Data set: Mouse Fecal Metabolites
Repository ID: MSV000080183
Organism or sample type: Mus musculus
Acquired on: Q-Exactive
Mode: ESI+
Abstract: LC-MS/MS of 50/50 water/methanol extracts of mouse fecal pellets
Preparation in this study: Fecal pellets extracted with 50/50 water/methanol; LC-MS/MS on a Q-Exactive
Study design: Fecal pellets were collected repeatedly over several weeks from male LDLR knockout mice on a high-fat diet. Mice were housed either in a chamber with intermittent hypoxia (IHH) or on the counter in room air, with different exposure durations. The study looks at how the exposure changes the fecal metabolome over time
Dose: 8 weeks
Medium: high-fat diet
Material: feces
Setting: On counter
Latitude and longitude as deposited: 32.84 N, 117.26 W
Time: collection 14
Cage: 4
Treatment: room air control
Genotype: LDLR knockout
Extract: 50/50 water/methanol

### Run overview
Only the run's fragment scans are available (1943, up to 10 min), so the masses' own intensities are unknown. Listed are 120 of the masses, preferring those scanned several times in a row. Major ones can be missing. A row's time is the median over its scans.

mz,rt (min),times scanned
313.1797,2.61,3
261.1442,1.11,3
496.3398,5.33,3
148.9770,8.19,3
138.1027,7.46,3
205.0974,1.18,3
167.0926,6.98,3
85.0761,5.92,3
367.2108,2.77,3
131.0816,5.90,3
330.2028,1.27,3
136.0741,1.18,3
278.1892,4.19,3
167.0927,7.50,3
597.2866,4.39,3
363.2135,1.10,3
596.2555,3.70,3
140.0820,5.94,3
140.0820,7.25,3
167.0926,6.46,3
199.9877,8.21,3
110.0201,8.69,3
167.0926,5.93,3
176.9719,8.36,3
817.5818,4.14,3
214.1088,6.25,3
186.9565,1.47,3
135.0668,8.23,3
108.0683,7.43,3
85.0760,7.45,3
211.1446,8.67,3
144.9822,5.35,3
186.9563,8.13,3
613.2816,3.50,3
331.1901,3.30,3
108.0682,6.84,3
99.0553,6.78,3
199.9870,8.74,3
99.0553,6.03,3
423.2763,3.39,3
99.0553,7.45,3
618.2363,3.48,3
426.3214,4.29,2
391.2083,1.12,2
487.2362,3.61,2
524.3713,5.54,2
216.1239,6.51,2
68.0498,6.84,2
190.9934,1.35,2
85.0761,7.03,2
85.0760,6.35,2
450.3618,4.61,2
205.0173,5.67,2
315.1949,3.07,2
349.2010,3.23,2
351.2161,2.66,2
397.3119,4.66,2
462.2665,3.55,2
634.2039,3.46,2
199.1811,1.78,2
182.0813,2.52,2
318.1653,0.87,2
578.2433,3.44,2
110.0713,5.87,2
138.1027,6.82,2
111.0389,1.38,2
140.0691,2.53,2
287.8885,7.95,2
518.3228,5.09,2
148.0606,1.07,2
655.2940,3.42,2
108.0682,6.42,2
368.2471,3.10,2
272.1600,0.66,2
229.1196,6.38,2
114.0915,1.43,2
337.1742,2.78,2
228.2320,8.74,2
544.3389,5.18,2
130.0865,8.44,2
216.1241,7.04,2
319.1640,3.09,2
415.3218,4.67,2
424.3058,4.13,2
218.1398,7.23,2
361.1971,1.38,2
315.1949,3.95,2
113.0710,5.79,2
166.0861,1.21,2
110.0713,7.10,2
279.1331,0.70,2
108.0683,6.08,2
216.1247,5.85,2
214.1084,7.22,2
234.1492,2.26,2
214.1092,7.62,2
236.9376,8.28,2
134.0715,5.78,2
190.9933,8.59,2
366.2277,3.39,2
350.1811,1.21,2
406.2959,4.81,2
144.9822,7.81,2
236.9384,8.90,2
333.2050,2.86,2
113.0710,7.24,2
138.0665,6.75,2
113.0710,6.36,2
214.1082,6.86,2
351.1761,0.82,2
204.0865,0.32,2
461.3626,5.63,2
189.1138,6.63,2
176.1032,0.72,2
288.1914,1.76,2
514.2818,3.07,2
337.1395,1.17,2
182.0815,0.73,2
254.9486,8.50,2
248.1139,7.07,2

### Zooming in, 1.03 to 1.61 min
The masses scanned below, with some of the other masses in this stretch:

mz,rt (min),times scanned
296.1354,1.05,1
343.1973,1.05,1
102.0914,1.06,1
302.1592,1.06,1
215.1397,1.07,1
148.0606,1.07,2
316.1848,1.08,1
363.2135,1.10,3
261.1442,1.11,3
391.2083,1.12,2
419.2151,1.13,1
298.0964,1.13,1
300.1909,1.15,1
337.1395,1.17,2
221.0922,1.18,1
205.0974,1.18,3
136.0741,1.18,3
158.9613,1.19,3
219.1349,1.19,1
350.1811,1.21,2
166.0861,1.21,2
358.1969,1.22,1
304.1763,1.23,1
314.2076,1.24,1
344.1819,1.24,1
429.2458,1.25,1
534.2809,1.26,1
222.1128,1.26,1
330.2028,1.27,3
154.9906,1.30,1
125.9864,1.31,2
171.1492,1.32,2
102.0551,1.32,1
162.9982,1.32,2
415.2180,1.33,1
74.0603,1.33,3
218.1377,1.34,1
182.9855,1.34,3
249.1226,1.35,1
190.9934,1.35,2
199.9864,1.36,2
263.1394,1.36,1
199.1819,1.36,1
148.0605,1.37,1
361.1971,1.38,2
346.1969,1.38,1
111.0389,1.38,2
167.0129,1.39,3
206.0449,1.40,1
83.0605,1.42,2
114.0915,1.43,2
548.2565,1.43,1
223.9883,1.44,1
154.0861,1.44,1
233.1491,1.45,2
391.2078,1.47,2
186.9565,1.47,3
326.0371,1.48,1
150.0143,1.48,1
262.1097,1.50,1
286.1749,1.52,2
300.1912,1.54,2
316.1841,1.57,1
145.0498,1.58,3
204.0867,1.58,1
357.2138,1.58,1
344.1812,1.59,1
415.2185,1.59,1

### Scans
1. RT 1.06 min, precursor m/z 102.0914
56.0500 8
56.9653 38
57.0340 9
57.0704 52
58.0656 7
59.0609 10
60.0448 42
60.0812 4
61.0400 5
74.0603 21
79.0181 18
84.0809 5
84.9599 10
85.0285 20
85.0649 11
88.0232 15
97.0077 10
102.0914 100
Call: The ion is C5H12NO+.
Peak assignments:
m/z 56.0500 C3H6N+ (C2H6O lost)
m/z 57.0340 C3H5O+ (C2H7N lost)
m/z 57.0704 C4H9+ (CH3NO lost)
m/z 58.0656 C3H8N+ (C2H4O lost)
m/z 60.0448 C2H6NO+ (C3H6 lost)
m/z 60.0812 C3H10N+ (C2H2O lost)
m/z 74.0603 C3H8NO+ (C2H4 lost)
m/z 84.0809 C5H10N+ (H2O lost)
m/z 85.0649 C5H9O+ (NH3 lost)
m/z 102.0914 C5H12NO+ precursor

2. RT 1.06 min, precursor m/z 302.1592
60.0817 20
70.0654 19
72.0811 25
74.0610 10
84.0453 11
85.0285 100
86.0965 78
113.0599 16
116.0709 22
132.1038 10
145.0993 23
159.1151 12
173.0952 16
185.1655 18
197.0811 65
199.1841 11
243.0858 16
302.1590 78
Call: Level 3: CAR 7:2;O2 | C14H23NO6 | [M+H]+.
Peak assignments:
m/z 60.0817 C3H10N+
m/z 70.0654 C4H8N+
m/z 72.0811 C4H10N+
m/z 74.0610 C3H8NO+
m/z 84.0453 C4H6NO+
m/z 85.0285 C4H5O2+
m/z 86.0965 C5H12N+
m/z 113.0599 C6H9O2+
m/z 116.0709 C5H10NO2+
m/z 173.0952 C12H13O+
m/z 197.0811 C10H13O4+
m/z 243.0858 C11H15O6+ (C3H9N lost)
m/z 302.1590 C14H24NO6+ precursor

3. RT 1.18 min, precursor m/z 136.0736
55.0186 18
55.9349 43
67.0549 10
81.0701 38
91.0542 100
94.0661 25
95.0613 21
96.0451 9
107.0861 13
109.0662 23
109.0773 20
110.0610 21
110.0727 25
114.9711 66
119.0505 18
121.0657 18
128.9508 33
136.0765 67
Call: Small ions: 95.0613 C5H7N2+, 94.0661 C6H8N+, 81.0701 C6H9+, 67.0549 C5H7+, 55.0186 C3H3O+.

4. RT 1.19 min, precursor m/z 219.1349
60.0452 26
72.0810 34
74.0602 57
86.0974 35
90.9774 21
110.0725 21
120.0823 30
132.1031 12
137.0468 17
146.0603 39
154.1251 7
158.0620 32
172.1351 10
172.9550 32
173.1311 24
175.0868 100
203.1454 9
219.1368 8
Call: The ion is C9H19N2O4+. This scan alone may not settle the call.

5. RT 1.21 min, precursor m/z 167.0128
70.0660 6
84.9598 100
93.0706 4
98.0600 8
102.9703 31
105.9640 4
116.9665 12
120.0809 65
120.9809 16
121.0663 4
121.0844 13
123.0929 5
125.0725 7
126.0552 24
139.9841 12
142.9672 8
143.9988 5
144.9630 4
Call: Reads as calcium adduct ion (CaC5H7N2O2+). This scan alone may not settle the call.

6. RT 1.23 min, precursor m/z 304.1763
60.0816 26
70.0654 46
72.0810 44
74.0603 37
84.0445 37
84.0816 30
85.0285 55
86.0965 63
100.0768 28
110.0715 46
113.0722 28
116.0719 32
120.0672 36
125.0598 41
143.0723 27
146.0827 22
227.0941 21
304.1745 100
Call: Lipid: CAR 7:1;O2 (C14H25NO6, [M+H]+). Only the carbons, unsaturation and extra oxygens of the chain are known.
Peak assignments:
m/z 60.0816 C3H10N+
m/z 70.0654 C4H8N+
m/z 72.0810 C4H10N+
m/z 74.0603 C3H8NO+
m/z 84.0445 C4H6NO+
m/z 84.0816 C5H10N+
m/z 85.0285 C4H5O2+
m/z 86.0965 C5H12N+
m/z 100.0768 C5H10NO+
m/z 116.0719 C5H10NO2+
m/z 125.0598 C7H9O2+
m/z 143.0723 C10H9N+•
m/z 304.1745 C14H26NO6+ precursor

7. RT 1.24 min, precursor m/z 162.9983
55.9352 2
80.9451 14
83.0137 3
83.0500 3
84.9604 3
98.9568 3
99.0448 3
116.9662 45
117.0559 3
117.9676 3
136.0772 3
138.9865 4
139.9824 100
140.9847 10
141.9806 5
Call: Reads as inorganic or metal-containing ion.

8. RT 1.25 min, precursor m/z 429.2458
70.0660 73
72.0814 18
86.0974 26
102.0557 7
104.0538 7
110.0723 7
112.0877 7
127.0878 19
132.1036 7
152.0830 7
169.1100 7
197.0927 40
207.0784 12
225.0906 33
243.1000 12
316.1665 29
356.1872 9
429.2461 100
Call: Ion formula probably C18H33N6O6+. This scan alone may not settle the call.
Peak assignments:
m/z 70.0660 C4H8N+
m/z 72.0814 C4H10N+
m/z 86.0974 C5H12N+
m/z 102.0557 C4H8NO2+
m/z 112.0877 C5H10N3+
m/z 127.0878 C6H11N2O+
m/z 197.0927 C9H13N2O3+
m/z 207.0784 C13H9N3+•
m/z 316.1665 C17H22N3O3+
m/z 429.2461 C18H33N6O6+ precursor

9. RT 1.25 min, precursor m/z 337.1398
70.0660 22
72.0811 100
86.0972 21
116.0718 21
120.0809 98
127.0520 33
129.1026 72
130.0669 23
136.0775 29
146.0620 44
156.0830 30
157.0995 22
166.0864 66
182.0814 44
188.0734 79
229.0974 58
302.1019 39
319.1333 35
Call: Likely formula C16H20N2O6 ([M+H]+, ion C16H21N2O6+). This scan alone may not settle the call.
Peak assignments:
m/z 70.0660 C4H8N+
m/z 72.0811 C4H10N+
m/z 86.0972 C5H12N+
m/z 116.0718 C5H10NO2+
m/z 120.0809 C8H10N+
m/z 129.1026 C6H13N2O+
m/z 166.0864 C9H12NO2+
m/z 182.0814 C9H12NO3+
m/z 229.0974 C13H13N2O2+
m/z 302.1019 C16H16NO5+ (H2O + NH3 lost)

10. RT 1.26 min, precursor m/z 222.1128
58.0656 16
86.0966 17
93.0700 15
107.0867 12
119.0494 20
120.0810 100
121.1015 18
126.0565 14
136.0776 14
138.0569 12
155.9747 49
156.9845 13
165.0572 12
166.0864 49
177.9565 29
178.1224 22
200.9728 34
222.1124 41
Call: Likely formula C12H15NO3 ([M+H]+, ion C12H16NO3+).
Candidates for C12H15NO3 [M+H]+, with the chance of each:
3-phenyl-2-(propanoylamino)propanoic acid, CCC(=O)NC(Cc1ccccc1)C(=O)O 16%
none of these 84%
Peak assignments:
m/z 58.0656 C3H8N+
m/z 86.0966 C5H12N+
m/z 93.0700 C7H9+
m/z 107.0867 C8H11+
m/z 119.0494 C8H7O+
m/z 120.0810 C8H10N+
m/z 121.1015 C9H13+
m/z 166.0864 C9H12NO2+ (C3H4O lost)
m/z 178.1224 C11H16NO+ (CO2 lost)
m/z 222.1124 C12H16NO3+ precursor

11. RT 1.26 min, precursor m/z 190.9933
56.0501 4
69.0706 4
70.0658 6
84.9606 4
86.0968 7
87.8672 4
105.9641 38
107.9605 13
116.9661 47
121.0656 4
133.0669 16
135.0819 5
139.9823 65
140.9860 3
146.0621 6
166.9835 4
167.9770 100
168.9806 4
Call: Reads as inorganic or metal-containing ion.

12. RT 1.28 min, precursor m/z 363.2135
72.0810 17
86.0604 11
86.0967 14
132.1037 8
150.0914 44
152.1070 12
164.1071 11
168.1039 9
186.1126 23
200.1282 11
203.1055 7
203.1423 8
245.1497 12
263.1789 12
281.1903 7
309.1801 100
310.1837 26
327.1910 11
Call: Likely formula C16H30N2O7 ([M+H]+, ion C16H31N2O7+).
Peak assignments:
m/z 72.0810 C4H10N+
m/z 86.0604 C4H8NO+
m/z 86.0967 C5H12N+
m/z 150.0914 C9H12NO+
m/z 152.1070 C9H14NO+
m/z 164.1071 C10H14NO+
m/z 186.1126 C9H16NO3+
m/z 200.1282 C10H18NO3+
m/z 203.1055 C13H15O2+
m/z 203.1423 C14H19O+
m/z 245.1497 C11H21N2O4+
m/z 309.1801 C16H25N2O4+ (3 H2O lost)
m/z 327.1910 C16H27N2O5+ (2 H2O lost)

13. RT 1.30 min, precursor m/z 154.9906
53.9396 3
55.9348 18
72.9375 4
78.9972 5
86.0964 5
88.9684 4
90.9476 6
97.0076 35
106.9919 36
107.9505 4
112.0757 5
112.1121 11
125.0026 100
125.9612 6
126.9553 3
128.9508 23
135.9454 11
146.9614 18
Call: Reads as inorganic or metal-containing ion. This scan alone may not settle the call.

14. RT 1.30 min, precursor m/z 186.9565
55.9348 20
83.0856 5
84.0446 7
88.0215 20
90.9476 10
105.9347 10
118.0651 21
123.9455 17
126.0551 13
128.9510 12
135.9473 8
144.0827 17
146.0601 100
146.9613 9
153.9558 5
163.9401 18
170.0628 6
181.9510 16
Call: Reads as iron adduct ion (FeC4H5NO4+).

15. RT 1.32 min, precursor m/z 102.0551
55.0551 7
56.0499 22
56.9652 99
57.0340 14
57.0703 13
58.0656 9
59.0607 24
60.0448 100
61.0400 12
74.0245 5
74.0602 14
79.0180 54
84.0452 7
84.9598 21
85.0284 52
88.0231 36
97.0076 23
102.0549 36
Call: The ion is C4H8NO2+. Possibly formed in the source.

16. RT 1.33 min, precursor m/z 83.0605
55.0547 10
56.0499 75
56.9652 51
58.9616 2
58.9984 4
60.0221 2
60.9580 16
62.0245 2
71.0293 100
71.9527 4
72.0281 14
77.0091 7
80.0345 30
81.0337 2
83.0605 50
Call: Ion formula probably C4H7N2+. This spectrum alone may not be enough to confirm it. Some main peaks are unassigned, so the spectrum may be mixed.

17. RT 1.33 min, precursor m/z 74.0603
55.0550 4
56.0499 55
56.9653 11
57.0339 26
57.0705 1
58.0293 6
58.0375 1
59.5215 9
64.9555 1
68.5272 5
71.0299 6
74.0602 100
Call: The ion is C3H8NO+. Possibly formed in the source.
Peak assignments:
m/z 56.0499 C3H6N+ (H2O lost)
m/z 57.0339 C3H5O+ (NH3 lost)
m/z 58.0293 C2H4NO+ (CH4 lost)
m/z 74.0602 C3H8NO+ precursor

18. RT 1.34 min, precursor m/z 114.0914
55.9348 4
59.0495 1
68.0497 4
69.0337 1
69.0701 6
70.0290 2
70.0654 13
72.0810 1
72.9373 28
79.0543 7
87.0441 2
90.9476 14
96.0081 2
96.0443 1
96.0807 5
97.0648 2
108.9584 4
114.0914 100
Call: Ion formula probably C6H12NO+.

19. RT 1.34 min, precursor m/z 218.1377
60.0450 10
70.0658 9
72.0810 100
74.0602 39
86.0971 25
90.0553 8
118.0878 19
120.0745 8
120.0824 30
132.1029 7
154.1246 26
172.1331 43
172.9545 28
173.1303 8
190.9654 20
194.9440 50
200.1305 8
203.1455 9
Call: The ion is C10H20NO4+. Class: Carboxylic acids and derivatives. This scan alone may not settle the call.
Peak assignments:
m/z 60.0450 C2H6NO+
m/z 70.0658 C4H8N+
m/z 72.0810 C4H10N+
m/z 74.0602 C3H8NO+
m/z 86.0971 C5H12N+
m/z 90.0553 C3H8NO2+
m/z 132.1029 C6H14NO2+ (C4H6O2 lost)
m/z 172.1331 C9H18NO2+ (CH2O2 lost)

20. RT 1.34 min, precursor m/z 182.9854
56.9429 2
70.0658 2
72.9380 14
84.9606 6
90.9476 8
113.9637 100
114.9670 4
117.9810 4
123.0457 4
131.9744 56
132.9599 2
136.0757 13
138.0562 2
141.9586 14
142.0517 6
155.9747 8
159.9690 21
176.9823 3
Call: Reads as inorganic or metal-containing ion.

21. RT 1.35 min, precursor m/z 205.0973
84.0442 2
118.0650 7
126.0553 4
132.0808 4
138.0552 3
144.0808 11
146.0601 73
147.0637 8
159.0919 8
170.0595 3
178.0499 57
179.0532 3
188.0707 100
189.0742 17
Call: Likely Tryptophan, NC(Cc1c[nH]c2ccccc12)C(=O)O (C11H12N2O2, [M+H]+). Class: Indoles and derivatives.
Candidates for C11H12N2O2 [M+H]+, with the chance of each:
Tryptophan, NC(Cc1c[nH]c2ccccc12)C(=O)O 88%
none of these 12%
Peak assignments:
m/z 118.0650 C8H8N+ (*c1c[nH]c2ccccc12)
m/z 132.0808 C9H10N+ (*Cc1c[nH]c2ccccc12)
m/z 144.0808 C10H10N+ (CH3NO2 lost)
m/z 146.0601 C9H8NO+ (C2H5NO lost)
m/z 159.0919 C10H11N2+ tryptophan immonium
m/z 188.0707 C11H10NO2+ (NH3 lost)

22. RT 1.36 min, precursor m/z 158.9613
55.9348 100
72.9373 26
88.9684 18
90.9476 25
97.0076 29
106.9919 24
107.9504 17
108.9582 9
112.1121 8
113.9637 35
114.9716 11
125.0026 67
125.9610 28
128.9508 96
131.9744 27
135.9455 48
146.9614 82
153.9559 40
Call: Reads as salt cluster ion.

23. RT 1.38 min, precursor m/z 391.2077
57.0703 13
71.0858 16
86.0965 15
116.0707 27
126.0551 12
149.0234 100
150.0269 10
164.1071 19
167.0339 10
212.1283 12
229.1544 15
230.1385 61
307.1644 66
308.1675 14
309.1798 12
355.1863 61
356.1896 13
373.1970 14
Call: Likely formula C17H30N2O8 ([M+H]+, ion C17H31N2O8+). This scan alone may not settle the call.
Peak assignments:
m/z 57.0703 C4H9+
m/z 71.0858 C5H11+
m/z 86.0965 C5H12N+
m/z 116.0707 C5H10NO2+
m/z 126.0551 C6H8NO2+
m/z 149.0234 C8H5O3+
m/z 164.1071 C10H14NO+
m/z 167.0339 C8H7O4+
m/z 212.1283 C11H18NO3+
m/z 229.1544 C11H21N2O3+
m/z 230.1385 C11H20NO4+
m/z 307.1644 C16H23N2O4+
m/z 309.1798 C16H25N2O4+
m/z 355.1863 C17H27N2O6+ (2 H2O lost)
m/z 373.1970 C17H29N2O7+ (H2O lost)

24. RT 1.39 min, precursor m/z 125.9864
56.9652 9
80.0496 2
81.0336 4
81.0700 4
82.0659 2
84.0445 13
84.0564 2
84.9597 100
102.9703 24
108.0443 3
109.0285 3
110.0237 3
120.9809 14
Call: Reads as calcium adduct ion (CaC3H4NO2+).

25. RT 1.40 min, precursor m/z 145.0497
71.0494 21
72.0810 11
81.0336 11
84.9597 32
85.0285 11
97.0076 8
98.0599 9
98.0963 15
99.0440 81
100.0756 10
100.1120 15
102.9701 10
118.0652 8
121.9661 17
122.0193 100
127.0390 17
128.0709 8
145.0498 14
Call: The ion is C6H9O4+. Some main peaks are unassigned, so the spectrum may be mixed.

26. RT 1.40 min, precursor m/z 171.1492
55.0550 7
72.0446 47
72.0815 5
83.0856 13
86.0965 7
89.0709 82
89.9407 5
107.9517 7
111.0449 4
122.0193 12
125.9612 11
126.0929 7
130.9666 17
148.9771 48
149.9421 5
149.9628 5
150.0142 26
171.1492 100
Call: [M+H]+ of C9H18N2O; best candidate, uncertain: 3-Cyclohexyl-1,1-dimethylurea, CN(C)C(=O)NC1CCCCC1.
Candidates for C9H18N2O [M+H]+, with the chance of each:
3-Cyclohexyl-1,1-dimethylurea, CN(C)C(=O)NC1CCCCC1 61%
none of these 39%
Peak assignments:
m/z 55.0550 C4H7+
m/z 72.0446 C3H6NO+ (C6H13N lost)
m/z 72.0815 C4H10N+ (C5H9NO lost)
m/z 83.0856 C6H11+ (C3H8N2O lost)
m/z 86.0965 C5H12N+ (C4H7NO lost)
m/z 89.0709 C3H9N2O+ (C6H10 lost)
m/z 171.1492 C9H19N2O+ precursor

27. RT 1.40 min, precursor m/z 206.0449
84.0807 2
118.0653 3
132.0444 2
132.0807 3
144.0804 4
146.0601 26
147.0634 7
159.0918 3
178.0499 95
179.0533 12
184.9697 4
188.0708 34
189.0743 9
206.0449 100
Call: Likely xanthurenic acid, O=C(O)c1cc(O)c2cccc(O)c2n1 (C10H7NO4, [M+H]+). Class: Quinolines and derivatives.
Candidates for C10H7NO4 [M+H]+, with the chance of each:
xanthurenic acid, O=C(O)c1cc(O)c2cccc(O)c2n1 75%
none of these 25%
Peak assignments:
m/z 178.0499 C9H8NO3+ (CO lost)
m/z 206.0449 C10H8NO4+ precursor

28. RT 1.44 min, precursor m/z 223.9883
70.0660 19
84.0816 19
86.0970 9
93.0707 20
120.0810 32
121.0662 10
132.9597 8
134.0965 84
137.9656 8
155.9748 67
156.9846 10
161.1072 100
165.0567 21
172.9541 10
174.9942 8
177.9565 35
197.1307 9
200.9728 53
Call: Reads as inorganic or metal-containing ion. This scan alone may not settle the call.

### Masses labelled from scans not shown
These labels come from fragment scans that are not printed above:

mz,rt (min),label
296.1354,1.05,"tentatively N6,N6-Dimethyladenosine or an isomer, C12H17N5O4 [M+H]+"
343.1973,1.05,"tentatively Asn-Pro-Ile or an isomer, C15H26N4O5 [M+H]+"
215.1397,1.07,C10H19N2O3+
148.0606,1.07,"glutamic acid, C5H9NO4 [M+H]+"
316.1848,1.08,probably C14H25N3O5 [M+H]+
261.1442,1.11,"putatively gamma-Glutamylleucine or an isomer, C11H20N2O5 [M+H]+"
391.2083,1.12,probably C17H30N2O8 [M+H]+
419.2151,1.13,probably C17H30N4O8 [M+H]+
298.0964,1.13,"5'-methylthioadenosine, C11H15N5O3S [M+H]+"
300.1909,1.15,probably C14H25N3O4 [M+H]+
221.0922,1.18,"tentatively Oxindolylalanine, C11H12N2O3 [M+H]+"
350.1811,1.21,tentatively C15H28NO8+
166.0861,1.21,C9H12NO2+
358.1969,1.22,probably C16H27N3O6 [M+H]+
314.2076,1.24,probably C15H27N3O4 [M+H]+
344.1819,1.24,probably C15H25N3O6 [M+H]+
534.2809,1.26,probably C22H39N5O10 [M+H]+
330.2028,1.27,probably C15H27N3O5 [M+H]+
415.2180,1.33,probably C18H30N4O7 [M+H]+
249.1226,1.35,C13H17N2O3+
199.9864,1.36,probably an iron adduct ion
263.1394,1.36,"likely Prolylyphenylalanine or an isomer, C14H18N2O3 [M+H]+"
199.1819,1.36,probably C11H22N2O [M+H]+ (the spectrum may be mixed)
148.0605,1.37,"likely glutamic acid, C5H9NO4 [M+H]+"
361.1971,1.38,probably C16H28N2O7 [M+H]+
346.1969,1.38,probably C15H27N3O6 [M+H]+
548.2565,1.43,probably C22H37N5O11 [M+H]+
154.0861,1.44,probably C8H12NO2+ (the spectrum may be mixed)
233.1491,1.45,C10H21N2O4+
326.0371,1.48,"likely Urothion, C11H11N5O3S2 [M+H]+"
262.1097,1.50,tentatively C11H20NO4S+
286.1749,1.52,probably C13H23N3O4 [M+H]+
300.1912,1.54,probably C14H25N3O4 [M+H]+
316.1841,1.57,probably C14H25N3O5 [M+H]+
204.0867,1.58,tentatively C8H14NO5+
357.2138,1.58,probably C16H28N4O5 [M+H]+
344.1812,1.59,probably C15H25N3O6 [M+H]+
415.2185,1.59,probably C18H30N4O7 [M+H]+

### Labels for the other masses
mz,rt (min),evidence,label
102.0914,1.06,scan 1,C5H12NO+
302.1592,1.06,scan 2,"CAR 7:2;O2, C14H23NO6 [M+H]+"
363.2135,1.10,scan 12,probably C16H30N2O7 [M+H]+
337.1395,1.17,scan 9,probably C16H20N2O6 [M+H]+
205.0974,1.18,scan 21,"likely Tryptophan, C11H12N2O2 [M+H]+"
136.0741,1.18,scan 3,unknown
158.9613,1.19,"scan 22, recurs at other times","probably a salt cluster ion (perhaps background, or a peak's tail)"
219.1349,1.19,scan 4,probably C9H19N2O4+
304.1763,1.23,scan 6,"CAR 7:1;O2, C14H25NO6 [M+H]+"
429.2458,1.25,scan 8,tentatively C18H33N6O6+
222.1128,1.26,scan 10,probably C12H15NO3 [M+H]+
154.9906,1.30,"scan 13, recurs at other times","probably an inorganic or metal-containing ion (perhaps background, or a peak's tail)"
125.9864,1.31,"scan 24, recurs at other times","probably a calcium adduct ion (perhaps background, or a peak's tail)"
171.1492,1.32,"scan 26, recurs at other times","tentatively 3-Cyclohexyl-1,1-dimethylurea, C9H18N2O [M+H]+ (perhaps background, or a peak's tail)"
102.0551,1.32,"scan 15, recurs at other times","probably C4H8NO2+ (perhaps background, or a peak's tail)"
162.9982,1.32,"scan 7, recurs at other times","probably an inorganic or metal-containing ion (perhaps background, or a peak's tail)"
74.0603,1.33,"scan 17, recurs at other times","C3H8NO+ (perhaps background, or a peak's tail)"
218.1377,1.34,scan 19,probably C10H20NO4+
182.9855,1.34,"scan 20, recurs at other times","probably an inorganic or metal-containing ion (perhaps background, or a peak's tail)"
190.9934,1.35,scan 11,probably an inorganic or metal-containing ion
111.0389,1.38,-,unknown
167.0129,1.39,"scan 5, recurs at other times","probably a calcium adduct ion (perhaps background, or a peak's tail)"
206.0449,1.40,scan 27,"likely xanthurenic acid, C10H7NO4 [M+H]+"
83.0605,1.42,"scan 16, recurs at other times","tentatively C4H7N2+ (the spectrum may be mixed) (perhaps background, or a peak's tail)"
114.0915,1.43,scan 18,tentatively C6H12NO+
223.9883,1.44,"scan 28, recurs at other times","probably an inorganic or metal-containing ion (perhaps background, or a peak's tail)"
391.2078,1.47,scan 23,probably C17H30N2O8 [M+H]+
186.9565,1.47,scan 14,probably an iron adduct ion
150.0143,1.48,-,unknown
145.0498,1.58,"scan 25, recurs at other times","probably C6H9O4+ (the spectrum may be mixed) (perhaps background, or a peak's tail)"